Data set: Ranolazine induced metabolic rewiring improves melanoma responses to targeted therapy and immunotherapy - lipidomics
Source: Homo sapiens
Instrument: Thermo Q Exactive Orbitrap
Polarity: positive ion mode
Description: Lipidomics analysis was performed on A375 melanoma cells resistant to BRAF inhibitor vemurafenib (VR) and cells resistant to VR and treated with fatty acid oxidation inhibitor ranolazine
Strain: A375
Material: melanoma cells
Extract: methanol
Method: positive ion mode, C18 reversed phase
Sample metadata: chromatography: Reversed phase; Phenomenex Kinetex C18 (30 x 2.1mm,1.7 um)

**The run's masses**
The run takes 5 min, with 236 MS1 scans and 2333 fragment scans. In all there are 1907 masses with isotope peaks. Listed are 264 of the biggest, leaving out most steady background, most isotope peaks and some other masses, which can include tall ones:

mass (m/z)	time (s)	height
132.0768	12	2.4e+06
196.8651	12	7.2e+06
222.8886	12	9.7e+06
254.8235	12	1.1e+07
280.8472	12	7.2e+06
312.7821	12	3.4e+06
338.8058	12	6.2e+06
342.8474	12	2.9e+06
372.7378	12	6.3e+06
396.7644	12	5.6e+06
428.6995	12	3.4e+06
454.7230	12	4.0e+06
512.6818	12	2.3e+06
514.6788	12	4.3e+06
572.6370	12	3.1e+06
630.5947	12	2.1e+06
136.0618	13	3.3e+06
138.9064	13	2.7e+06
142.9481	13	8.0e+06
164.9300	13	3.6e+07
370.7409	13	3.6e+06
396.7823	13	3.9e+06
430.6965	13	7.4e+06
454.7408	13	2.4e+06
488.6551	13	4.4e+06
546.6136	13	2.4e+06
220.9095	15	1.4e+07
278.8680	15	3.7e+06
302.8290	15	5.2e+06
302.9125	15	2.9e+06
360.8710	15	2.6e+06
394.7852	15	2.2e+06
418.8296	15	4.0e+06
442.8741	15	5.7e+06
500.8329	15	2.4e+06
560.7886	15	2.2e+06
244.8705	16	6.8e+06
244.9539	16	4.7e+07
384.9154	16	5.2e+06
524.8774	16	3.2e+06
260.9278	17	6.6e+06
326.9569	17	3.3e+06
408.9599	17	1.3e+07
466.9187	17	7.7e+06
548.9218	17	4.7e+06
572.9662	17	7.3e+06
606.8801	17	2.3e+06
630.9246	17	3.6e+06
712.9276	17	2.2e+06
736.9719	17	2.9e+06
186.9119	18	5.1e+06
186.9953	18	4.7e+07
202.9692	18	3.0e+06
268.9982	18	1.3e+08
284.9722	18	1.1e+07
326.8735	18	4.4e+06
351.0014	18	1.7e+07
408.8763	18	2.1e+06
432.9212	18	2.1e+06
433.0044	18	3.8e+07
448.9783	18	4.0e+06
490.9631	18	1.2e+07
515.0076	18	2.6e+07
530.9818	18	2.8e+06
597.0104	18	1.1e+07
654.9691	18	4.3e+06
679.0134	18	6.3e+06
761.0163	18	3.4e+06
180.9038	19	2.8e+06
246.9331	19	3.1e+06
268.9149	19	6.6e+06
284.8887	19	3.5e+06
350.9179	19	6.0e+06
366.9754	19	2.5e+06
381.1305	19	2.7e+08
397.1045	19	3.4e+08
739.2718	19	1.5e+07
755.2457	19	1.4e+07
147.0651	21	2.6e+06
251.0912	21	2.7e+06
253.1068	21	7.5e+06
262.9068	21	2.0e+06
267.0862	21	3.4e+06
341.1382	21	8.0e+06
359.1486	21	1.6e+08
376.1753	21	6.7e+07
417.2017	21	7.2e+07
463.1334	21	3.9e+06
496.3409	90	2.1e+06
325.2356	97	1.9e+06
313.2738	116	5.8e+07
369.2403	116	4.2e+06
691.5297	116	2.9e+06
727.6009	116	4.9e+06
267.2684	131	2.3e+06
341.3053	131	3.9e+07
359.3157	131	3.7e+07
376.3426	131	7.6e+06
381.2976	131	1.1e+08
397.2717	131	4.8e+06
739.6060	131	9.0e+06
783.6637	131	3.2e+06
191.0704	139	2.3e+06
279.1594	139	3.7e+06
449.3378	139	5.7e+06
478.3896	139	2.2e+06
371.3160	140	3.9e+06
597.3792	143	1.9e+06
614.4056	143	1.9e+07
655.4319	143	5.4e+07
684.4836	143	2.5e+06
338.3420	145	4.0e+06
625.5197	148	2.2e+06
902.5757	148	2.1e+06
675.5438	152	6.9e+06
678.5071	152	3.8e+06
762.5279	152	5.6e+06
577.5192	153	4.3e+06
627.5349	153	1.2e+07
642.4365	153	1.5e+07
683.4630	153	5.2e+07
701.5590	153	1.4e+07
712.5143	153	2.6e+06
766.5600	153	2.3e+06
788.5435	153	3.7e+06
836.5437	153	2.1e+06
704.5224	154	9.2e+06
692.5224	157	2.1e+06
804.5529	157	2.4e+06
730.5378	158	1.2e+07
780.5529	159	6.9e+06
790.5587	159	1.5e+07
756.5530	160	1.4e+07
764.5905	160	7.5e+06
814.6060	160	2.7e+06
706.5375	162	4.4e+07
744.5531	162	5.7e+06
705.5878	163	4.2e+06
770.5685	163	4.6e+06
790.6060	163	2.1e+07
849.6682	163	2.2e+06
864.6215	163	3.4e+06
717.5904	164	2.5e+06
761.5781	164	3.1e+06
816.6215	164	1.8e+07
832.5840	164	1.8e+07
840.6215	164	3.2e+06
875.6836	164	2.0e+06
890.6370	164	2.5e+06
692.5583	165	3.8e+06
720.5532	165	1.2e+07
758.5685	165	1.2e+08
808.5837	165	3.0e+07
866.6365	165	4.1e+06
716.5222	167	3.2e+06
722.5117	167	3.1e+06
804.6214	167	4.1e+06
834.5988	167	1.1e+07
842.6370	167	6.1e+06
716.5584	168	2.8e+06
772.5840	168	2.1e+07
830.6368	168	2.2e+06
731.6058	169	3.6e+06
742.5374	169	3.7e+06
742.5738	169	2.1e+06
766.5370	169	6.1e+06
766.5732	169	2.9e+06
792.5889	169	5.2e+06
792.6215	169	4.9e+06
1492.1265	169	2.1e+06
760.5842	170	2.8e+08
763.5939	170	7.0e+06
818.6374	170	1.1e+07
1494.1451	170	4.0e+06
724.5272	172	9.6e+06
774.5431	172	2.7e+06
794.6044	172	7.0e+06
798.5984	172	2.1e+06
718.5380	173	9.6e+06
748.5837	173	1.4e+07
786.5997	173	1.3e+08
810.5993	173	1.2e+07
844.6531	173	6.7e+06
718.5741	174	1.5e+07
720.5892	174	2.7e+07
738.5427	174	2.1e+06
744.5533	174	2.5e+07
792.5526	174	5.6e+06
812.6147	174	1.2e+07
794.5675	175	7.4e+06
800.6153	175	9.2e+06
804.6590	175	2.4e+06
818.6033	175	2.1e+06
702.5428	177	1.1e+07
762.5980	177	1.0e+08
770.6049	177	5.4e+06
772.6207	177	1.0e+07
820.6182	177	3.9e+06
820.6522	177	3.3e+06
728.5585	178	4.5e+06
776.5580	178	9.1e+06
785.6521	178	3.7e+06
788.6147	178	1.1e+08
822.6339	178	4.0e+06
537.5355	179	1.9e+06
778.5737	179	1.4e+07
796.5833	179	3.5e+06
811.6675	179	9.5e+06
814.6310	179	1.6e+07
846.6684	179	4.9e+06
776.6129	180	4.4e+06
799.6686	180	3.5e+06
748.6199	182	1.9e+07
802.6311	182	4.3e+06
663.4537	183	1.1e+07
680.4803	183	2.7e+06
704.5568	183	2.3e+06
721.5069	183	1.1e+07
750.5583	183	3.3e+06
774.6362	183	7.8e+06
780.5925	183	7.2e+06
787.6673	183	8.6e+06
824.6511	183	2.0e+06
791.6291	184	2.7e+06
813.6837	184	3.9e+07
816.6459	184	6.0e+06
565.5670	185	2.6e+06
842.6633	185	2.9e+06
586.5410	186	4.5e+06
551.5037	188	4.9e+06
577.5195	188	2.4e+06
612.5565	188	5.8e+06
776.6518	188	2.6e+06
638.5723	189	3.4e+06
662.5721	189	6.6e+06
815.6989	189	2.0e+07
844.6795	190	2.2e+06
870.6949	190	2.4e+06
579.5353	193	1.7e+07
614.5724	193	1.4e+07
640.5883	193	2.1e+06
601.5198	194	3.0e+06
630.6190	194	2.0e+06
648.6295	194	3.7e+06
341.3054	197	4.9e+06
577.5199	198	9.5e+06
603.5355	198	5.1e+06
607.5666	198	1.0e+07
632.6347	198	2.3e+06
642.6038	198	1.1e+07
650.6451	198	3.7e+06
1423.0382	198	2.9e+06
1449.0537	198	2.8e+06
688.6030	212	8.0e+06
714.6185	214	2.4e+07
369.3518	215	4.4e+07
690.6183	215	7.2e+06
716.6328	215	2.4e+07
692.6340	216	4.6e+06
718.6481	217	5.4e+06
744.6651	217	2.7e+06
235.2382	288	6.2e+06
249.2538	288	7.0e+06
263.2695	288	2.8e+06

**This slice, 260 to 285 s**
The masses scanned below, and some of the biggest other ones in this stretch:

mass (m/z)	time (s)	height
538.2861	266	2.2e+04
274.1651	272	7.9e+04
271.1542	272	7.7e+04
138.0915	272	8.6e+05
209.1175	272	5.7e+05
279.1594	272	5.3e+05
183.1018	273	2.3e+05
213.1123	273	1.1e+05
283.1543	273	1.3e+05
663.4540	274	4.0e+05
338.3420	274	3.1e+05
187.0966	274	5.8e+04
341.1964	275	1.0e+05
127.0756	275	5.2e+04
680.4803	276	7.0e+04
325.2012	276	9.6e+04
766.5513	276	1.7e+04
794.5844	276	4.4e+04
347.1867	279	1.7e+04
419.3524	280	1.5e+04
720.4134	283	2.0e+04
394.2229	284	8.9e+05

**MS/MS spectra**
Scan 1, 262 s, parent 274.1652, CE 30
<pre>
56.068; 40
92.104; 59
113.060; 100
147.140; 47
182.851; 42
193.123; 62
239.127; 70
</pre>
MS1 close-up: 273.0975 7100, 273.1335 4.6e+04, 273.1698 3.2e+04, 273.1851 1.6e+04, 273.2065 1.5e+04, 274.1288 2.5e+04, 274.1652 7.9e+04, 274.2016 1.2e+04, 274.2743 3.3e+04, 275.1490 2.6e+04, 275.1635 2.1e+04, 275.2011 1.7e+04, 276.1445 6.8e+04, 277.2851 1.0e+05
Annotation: Tentative composition C13H24NO5+. The spectrum may be mixed.

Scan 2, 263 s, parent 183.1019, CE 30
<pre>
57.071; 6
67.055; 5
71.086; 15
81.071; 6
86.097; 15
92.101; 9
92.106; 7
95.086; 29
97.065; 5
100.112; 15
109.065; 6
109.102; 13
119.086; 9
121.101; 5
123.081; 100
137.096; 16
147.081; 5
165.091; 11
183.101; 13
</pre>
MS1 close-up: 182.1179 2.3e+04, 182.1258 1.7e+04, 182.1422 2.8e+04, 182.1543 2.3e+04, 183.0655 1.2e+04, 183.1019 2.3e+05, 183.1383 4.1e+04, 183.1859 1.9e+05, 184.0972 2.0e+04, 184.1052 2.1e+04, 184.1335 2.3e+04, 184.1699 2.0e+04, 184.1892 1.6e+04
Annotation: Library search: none. No formula scored well. Mass differences fit C2H4O2 to 123.081. Fragments with one fitting formula: 123.081 C8H11O+, 121.101 C9H13+, 119.086 C9H11+, 109.102 C8H13+, 109.065 C7H9O+, 95.086 C7H11+, 81.071 C6H9+, 71.086 C5H11+, 67.055 C5H7+, 57.071 C4H9+. The spectrum may be mixed.

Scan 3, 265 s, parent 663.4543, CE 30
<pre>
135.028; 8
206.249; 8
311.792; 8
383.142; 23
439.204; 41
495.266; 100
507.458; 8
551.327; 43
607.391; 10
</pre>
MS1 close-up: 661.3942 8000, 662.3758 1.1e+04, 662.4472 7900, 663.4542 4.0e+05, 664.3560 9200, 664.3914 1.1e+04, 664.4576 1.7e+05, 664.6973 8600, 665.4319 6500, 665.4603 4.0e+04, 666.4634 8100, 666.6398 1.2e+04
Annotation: Ion formula C42H64O4P+; adduct and structure open. This scan alone may not settle the call.

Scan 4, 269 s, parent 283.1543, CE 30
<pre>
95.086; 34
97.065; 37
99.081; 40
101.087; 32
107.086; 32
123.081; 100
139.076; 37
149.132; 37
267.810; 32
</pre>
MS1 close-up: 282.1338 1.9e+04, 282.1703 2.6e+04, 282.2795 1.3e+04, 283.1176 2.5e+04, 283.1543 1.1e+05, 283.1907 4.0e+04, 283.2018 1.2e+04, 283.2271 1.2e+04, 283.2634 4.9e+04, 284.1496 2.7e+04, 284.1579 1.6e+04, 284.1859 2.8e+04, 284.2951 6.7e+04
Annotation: Ion formula C15H23O5+; adduct and structure open. Estimated probability 0.91.
Peak assignments:
139.076 C8H11O2+
123.081 C8H11O+
107.086 C8H11+
99.081 C6H11O+
97.065 C6H9O+
95.086 C7H11+

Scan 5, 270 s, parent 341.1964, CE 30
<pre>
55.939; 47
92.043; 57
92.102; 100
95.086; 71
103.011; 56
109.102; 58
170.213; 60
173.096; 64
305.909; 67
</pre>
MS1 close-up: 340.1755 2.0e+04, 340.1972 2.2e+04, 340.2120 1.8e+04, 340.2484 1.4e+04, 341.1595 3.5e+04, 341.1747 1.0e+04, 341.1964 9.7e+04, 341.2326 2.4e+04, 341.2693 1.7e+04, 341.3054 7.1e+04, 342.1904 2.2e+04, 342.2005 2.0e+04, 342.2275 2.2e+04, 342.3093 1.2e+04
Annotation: Tentative composition C18H29O6+. This spectrum alone may not be enough to confirm it. Much of the strong signal is not assigned to this ion. The spectrum may be mixed.

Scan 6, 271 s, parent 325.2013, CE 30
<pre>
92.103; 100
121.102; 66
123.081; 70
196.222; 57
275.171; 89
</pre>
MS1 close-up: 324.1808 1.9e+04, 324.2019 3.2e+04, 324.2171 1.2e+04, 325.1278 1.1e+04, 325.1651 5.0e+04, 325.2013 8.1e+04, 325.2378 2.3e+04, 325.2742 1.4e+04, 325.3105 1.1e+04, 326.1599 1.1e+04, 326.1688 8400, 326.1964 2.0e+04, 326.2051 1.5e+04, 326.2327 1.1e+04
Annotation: Tentative composition C18H29O5+. This scan alone may not settle the call. Much of the strong signal is not assigned to this ion. The spectrum may be mixed.

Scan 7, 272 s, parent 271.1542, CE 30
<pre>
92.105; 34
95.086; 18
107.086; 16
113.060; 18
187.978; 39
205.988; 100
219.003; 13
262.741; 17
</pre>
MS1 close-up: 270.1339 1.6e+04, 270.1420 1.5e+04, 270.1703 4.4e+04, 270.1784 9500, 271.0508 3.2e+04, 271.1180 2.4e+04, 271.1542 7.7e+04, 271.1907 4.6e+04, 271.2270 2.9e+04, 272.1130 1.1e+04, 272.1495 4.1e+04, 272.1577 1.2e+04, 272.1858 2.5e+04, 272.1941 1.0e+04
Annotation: Tentative composition C14H23O5+. This ion alone may not settle the call. Much of the strong signal is not assigned to this ion. The spectrum may be mixed.

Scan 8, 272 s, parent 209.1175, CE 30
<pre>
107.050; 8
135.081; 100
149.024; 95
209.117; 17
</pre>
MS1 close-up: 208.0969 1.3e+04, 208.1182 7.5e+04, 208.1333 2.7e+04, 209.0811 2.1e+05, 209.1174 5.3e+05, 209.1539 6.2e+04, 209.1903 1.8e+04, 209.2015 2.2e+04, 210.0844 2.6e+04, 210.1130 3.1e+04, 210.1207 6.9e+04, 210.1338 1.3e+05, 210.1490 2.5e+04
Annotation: Ion formula C12H17O3+; adduct and structure open. Possibly formed in the source. Estimated probability 0.99.
Peak assignments:
209.117 precursor
135.081 C9H11O+
107.050 C7H7O+

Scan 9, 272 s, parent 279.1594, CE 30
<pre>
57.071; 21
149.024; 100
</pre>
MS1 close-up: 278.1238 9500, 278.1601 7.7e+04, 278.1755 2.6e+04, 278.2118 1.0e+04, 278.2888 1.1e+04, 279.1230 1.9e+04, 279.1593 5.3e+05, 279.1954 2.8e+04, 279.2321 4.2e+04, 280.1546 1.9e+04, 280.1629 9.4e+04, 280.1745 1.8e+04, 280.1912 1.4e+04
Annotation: Tentatively MEHP, CCCCC(CC)COC(=O)c1ccccc1C(=O)O (C16H22O4, [M+H]+). Estimated probability 0.54. Likely class: Benzene and substituted derivatives.
Peak assignments:
149.024 C8H5O3+
57.071 C4H9+
Structure candidates for C16H22O4 [M+H]+, most likely first:
MEHP, CCCCC(CC)COC(=O)c1ccccc1C(=O)O: 0.54
Dibutyl phthalate, CCCCOC(=O)c1ccccc1C(=O)OCCCC: 0.08
Octyl hydrogen phthalate, CCCCCCCCOC(=O)c1ccccc1C(=O)O: 0.06
Diisobutyl phthalate, CC(C)COC(=O)c1ccccc1C(=O)OCC(C)C: 0.04
something else: 0.28

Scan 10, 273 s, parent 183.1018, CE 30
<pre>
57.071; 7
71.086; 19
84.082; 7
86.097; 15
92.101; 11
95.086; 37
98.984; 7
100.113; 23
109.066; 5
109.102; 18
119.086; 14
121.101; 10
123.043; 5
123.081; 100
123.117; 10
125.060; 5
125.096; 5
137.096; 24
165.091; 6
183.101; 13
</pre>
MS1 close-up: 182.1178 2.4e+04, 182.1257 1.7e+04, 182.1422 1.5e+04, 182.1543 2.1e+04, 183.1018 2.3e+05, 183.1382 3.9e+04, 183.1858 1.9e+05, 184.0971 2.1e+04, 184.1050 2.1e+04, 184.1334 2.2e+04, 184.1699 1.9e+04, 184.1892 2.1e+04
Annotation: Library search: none. No formula scored well. Mass differences fit C2H4O2 to 123.081. Fragments with one fitting formula: 125.060 C7H9O2+, 123.117 C9H15+, 123.081 C8H11O+, 121.101 C9H13+, 119.086 C9H11+, 109.102 C8H13+, 109.066 C7H9O+, 95.086 C7H11+, 71.086 C5H11+, 57.071 C4H9+. The spectrum may be mixed.

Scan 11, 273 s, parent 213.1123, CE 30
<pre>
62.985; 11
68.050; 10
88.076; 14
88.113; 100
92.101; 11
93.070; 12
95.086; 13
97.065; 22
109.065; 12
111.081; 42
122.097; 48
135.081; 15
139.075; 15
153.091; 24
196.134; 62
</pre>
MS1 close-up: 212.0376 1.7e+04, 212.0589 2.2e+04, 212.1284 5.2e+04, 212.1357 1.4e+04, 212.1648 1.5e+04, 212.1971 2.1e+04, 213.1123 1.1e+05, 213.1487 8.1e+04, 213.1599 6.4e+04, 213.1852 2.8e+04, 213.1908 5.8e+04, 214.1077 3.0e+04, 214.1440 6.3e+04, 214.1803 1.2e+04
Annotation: Tentative composition C11H17O4+. This spectrum alone may not be enough to confirm it. Much of the strong signal is not assigned to this ion. The spectrum may be mixed.

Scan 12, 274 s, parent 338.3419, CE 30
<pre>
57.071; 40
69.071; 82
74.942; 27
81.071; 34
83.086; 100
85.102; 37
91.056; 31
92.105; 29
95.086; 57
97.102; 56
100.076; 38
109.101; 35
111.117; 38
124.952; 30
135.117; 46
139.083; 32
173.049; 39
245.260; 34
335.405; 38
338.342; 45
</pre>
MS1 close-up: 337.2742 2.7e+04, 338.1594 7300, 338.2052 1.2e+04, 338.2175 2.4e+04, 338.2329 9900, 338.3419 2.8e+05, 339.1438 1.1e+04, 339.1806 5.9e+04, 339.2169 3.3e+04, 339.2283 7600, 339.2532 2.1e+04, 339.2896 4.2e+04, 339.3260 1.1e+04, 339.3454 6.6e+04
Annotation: A weak lead: FA 22:1 amide, C22H43NO, [M+H]+. Estimated probability 0.55.
Peak assignments:
338.342 precursor
135.117 C10H15+
111.117 C8H15+
109.101 C8H13+
100.076 C5H10NO+
97.102 C7H13+
95.086 C7H11+
85.102 C6H13+
83.086 C6H11+
81.071 C6H9+
69.071 C5H9+
57.071 C4H9+

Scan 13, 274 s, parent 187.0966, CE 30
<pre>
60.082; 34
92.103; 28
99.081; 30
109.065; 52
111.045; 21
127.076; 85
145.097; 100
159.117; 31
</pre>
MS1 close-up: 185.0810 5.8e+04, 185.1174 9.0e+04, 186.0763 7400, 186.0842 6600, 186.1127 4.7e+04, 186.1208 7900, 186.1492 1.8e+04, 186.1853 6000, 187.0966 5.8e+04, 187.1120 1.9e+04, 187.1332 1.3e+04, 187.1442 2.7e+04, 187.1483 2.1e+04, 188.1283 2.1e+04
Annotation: Tentative composition C9H15O4+. The spectrum may be mixed.

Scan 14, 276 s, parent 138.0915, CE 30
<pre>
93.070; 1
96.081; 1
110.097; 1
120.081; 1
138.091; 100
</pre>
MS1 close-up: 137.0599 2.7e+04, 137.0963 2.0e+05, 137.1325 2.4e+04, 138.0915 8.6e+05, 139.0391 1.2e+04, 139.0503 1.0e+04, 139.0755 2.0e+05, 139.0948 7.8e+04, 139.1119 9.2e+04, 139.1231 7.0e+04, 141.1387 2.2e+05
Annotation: Ion formula C8H12NO+; adduct and structure open. Estimated probability 1.00.
Peak assignments:
138.091 precursor
120.081 C8H10N+
110.097 C7H12N+
96.081 C6H10N+
93.070 C7H9+

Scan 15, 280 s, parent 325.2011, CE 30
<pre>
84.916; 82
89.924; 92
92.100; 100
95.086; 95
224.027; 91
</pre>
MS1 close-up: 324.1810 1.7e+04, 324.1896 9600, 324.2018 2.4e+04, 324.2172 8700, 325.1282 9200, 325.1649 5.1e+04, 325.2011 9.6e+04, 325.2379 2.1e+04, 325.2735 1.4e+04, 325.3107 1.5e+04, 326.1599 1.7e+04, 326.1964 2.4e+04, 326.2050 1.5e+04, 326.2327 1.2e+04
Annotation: Tentative composition C18H29O5+. This scan alone may not settle the call. Much of the strong signal is not assigned to this ion. The spectrum may be mixed.

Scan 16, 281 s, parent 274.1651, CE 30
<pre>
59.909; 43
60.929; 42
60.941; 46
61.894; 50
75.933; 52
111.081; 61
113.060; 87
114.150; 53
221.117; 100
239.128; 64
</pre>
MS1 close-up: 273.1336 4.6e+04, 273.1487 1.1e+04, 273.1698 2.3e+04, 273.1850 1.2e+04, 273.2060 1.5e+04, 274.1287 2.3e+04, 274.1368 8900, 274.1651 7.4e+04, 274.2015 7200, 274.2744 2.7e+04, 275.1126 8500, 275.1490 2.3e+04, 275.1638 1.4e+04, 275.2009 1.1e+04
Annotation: Ion formula C13H24NO5+; adduct and structure open. This scan alone may not settle the call.

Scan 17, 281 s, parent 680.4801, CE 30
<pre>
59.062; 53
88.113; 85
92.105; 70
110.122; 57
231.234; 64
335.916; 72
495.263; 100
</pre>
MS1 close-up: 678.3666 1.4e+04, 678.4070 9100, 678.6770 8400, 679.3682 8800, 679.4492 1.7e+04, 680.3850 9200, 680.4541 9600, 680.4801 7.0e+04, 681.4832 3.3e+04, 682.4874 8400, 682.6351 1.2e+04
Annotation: Ion formula C42H67NO4P+; adduct and structure open. This ion alone may not settle the call. Much of the strong signal is not assigned to this ion.

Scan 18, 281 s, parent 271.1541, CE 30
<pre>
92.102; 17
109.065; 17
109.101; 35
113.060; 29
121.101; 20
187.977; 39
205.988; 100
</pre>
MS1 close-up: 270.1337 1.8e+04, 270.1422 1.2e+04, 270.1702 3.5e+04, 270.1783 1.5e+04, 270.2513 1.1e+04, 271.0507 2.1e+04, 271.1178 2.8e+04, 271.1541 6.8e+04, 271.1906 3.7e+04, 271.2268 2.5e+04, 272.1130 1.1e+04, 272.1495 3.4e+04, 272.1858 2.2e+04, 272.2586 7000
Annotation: Ion formula C14H23O5+; adduct and structure open. This ion alone may not settle the call. Much of the strong signal is not assigned to this ion. The spectrum may be mixed.

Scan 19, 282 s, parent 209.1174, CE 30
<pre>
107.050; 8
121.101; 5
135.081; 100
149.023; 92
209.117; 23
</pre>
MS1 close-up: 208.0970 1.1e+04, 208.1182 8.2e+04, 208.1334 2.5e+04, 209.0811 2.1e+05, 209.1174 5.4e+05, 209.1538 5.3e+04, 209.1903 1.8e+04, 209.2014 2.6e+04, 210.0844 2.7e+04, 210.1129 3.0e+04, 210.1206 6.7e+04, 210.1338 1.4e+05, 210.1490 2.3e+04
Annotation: Ion formula C12H17O3+; adduct and structure open. Possibly formed in the source. Estimated probability 0.99.
Peak assignments:
209.117 precursor
135.081 C9H11O+
121.101 C9H13+
107.050 C7H7O+

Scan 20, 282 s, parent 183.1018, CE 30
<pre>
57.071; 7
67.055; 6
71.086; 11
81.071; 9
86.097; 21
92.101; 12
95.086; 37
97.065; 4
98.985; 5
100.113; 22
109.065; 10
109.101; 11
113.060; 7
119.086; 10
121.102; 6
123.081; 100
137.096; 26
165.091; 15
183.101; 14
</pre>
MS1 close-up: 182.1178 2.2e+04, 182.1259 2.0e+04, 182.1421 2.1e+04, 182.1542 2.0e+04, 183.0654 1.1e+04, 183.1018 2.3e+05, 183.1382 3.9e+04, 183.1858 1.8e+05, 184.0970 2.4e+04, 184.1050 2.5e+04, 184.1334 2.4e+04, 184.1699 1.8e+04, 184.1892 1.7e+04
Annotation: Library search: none. No formula scored well. Mass differences fit C2H4O2 to 123.081. Fragments with one fitting formula: 123.081 C8H11O+, 121.102 C9H13+, 119.086 C9H11+, 109.101 C8H13+, 109.065 C7H9O+, 95.086 C7H11+, 81.071 C6H9+, 71.086 C5H11+, 67.055 C5H7+, 57.071 C4H9+. The spectrum may be mixed.

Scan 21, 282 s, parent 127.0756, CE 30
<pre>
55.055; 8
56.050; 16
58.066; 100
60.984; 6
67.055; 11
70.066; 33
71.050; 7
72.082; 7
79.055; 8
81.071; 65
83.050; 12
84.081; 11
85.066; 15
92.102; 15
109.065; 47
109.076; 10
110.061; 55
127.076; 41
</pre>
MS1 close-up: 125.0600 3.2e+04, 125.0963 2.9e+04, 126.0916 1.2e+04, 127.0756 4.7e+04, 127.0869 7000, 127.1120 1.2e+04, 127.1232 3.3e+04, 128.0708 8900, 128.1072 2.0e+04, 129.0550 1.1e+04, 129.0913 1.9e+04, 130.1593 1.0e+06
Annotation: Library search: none. No formula scored well. Mass differences fit H2O to 109.065, CH2O2 to 81.071. Fragments with one fitting formula: 109.065 C7H9O+, 85.066 C5H9O+, 83.050 C5H7O+, 81.071 C6H9+, 79.055 C6H7+, 71.050 C4H7O+, 70.066 C4H8N+, 67.055 C5H7+, 58.066 C3H8N+, 56.050 C3H6N+. Possible markers: 70.066 (proline immonium). The spectrum may be mixed.

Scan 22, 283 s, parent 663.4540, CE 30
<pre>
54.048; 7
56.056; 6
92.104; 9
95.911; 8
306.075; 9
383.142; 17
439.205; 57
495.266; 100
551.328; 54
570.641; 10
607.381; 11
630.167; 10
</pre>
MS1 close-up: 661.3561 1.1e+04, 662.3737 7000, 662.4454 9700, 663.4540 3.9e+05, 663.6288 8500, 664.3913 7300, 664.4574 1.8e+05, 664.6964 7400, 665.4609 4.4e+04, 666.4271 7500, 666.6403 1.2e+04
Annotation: Level 2: Tris(2,4-di-tert-butylphenyl)phosphate | C42H63O4P | [M+H]+ | CC(C)(C)c1ccc(OP(=O)(Oc2ccc(C(C)(C)C)cc2C(C)(C)C)Oc2ccc(C(C)(C)C)cc2C(C)(C)C)c(C(C)(C)C)c1 Regioisomers cannot be ruled out by MS2. Compound class: Organic phosphoric acids and derivatives.
Peak assignments:
439.205 C26H32O4P+
383.142 C22H24O4P+

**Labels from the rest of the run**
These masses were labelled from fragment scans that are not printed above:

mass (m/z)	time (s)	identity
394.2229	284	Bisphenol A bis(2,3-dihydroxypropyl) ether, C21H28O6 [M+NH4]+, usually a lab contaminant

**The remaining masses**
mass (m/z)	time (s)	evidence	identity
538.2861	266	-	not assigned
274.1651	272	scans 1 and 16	tentatively C13H24NO5+ (the spectrum may be mixed)
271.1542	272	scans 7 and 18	tentatively C14H23O5+ (the spectrum may be mixed)
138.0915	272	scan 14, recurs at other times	C8H12NO+ (perhaps background, or a peak's tail)
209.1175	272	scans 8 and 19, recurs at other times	C12H17O3+ (perhaps background, or a peak's tail)
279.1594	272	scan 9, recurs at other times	tentatively MEHP, C16H22O4 [M+H]+, usually a lab contaminant (perhaps background, or a peak's tail)
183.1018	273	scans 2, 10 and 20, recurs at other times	not assigned (perhaps background, or a peak's tail)
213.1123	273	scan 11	tentatively C11H17O4+ (the spectrum may be mixed)
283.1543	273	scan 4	C15H23O5+
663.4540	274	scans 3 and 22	putatively Tris(2,4-di-tert-butylphenyl)phosphate, C42H63O4P [M+H]+, usually a lab contaminant
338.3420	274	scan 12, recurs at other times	tentatively FA 22:1 amide, C22H43NO [M+H]+, usually a lab contaminant (perhaps background, or a peak's tail)
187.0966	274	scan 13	tentatively C9H15O4+ (the spectrum may be mixed)
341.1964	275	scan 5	tentatively C18H29O6+ (the spectrum may be mixed)
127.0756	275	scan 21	not assigned
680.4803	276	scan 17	probably C42H67NO4P+ (the spectrum may be mixed)
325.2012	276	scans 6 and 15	tentatively C18H29O5+ (the spectrum may be mixed)
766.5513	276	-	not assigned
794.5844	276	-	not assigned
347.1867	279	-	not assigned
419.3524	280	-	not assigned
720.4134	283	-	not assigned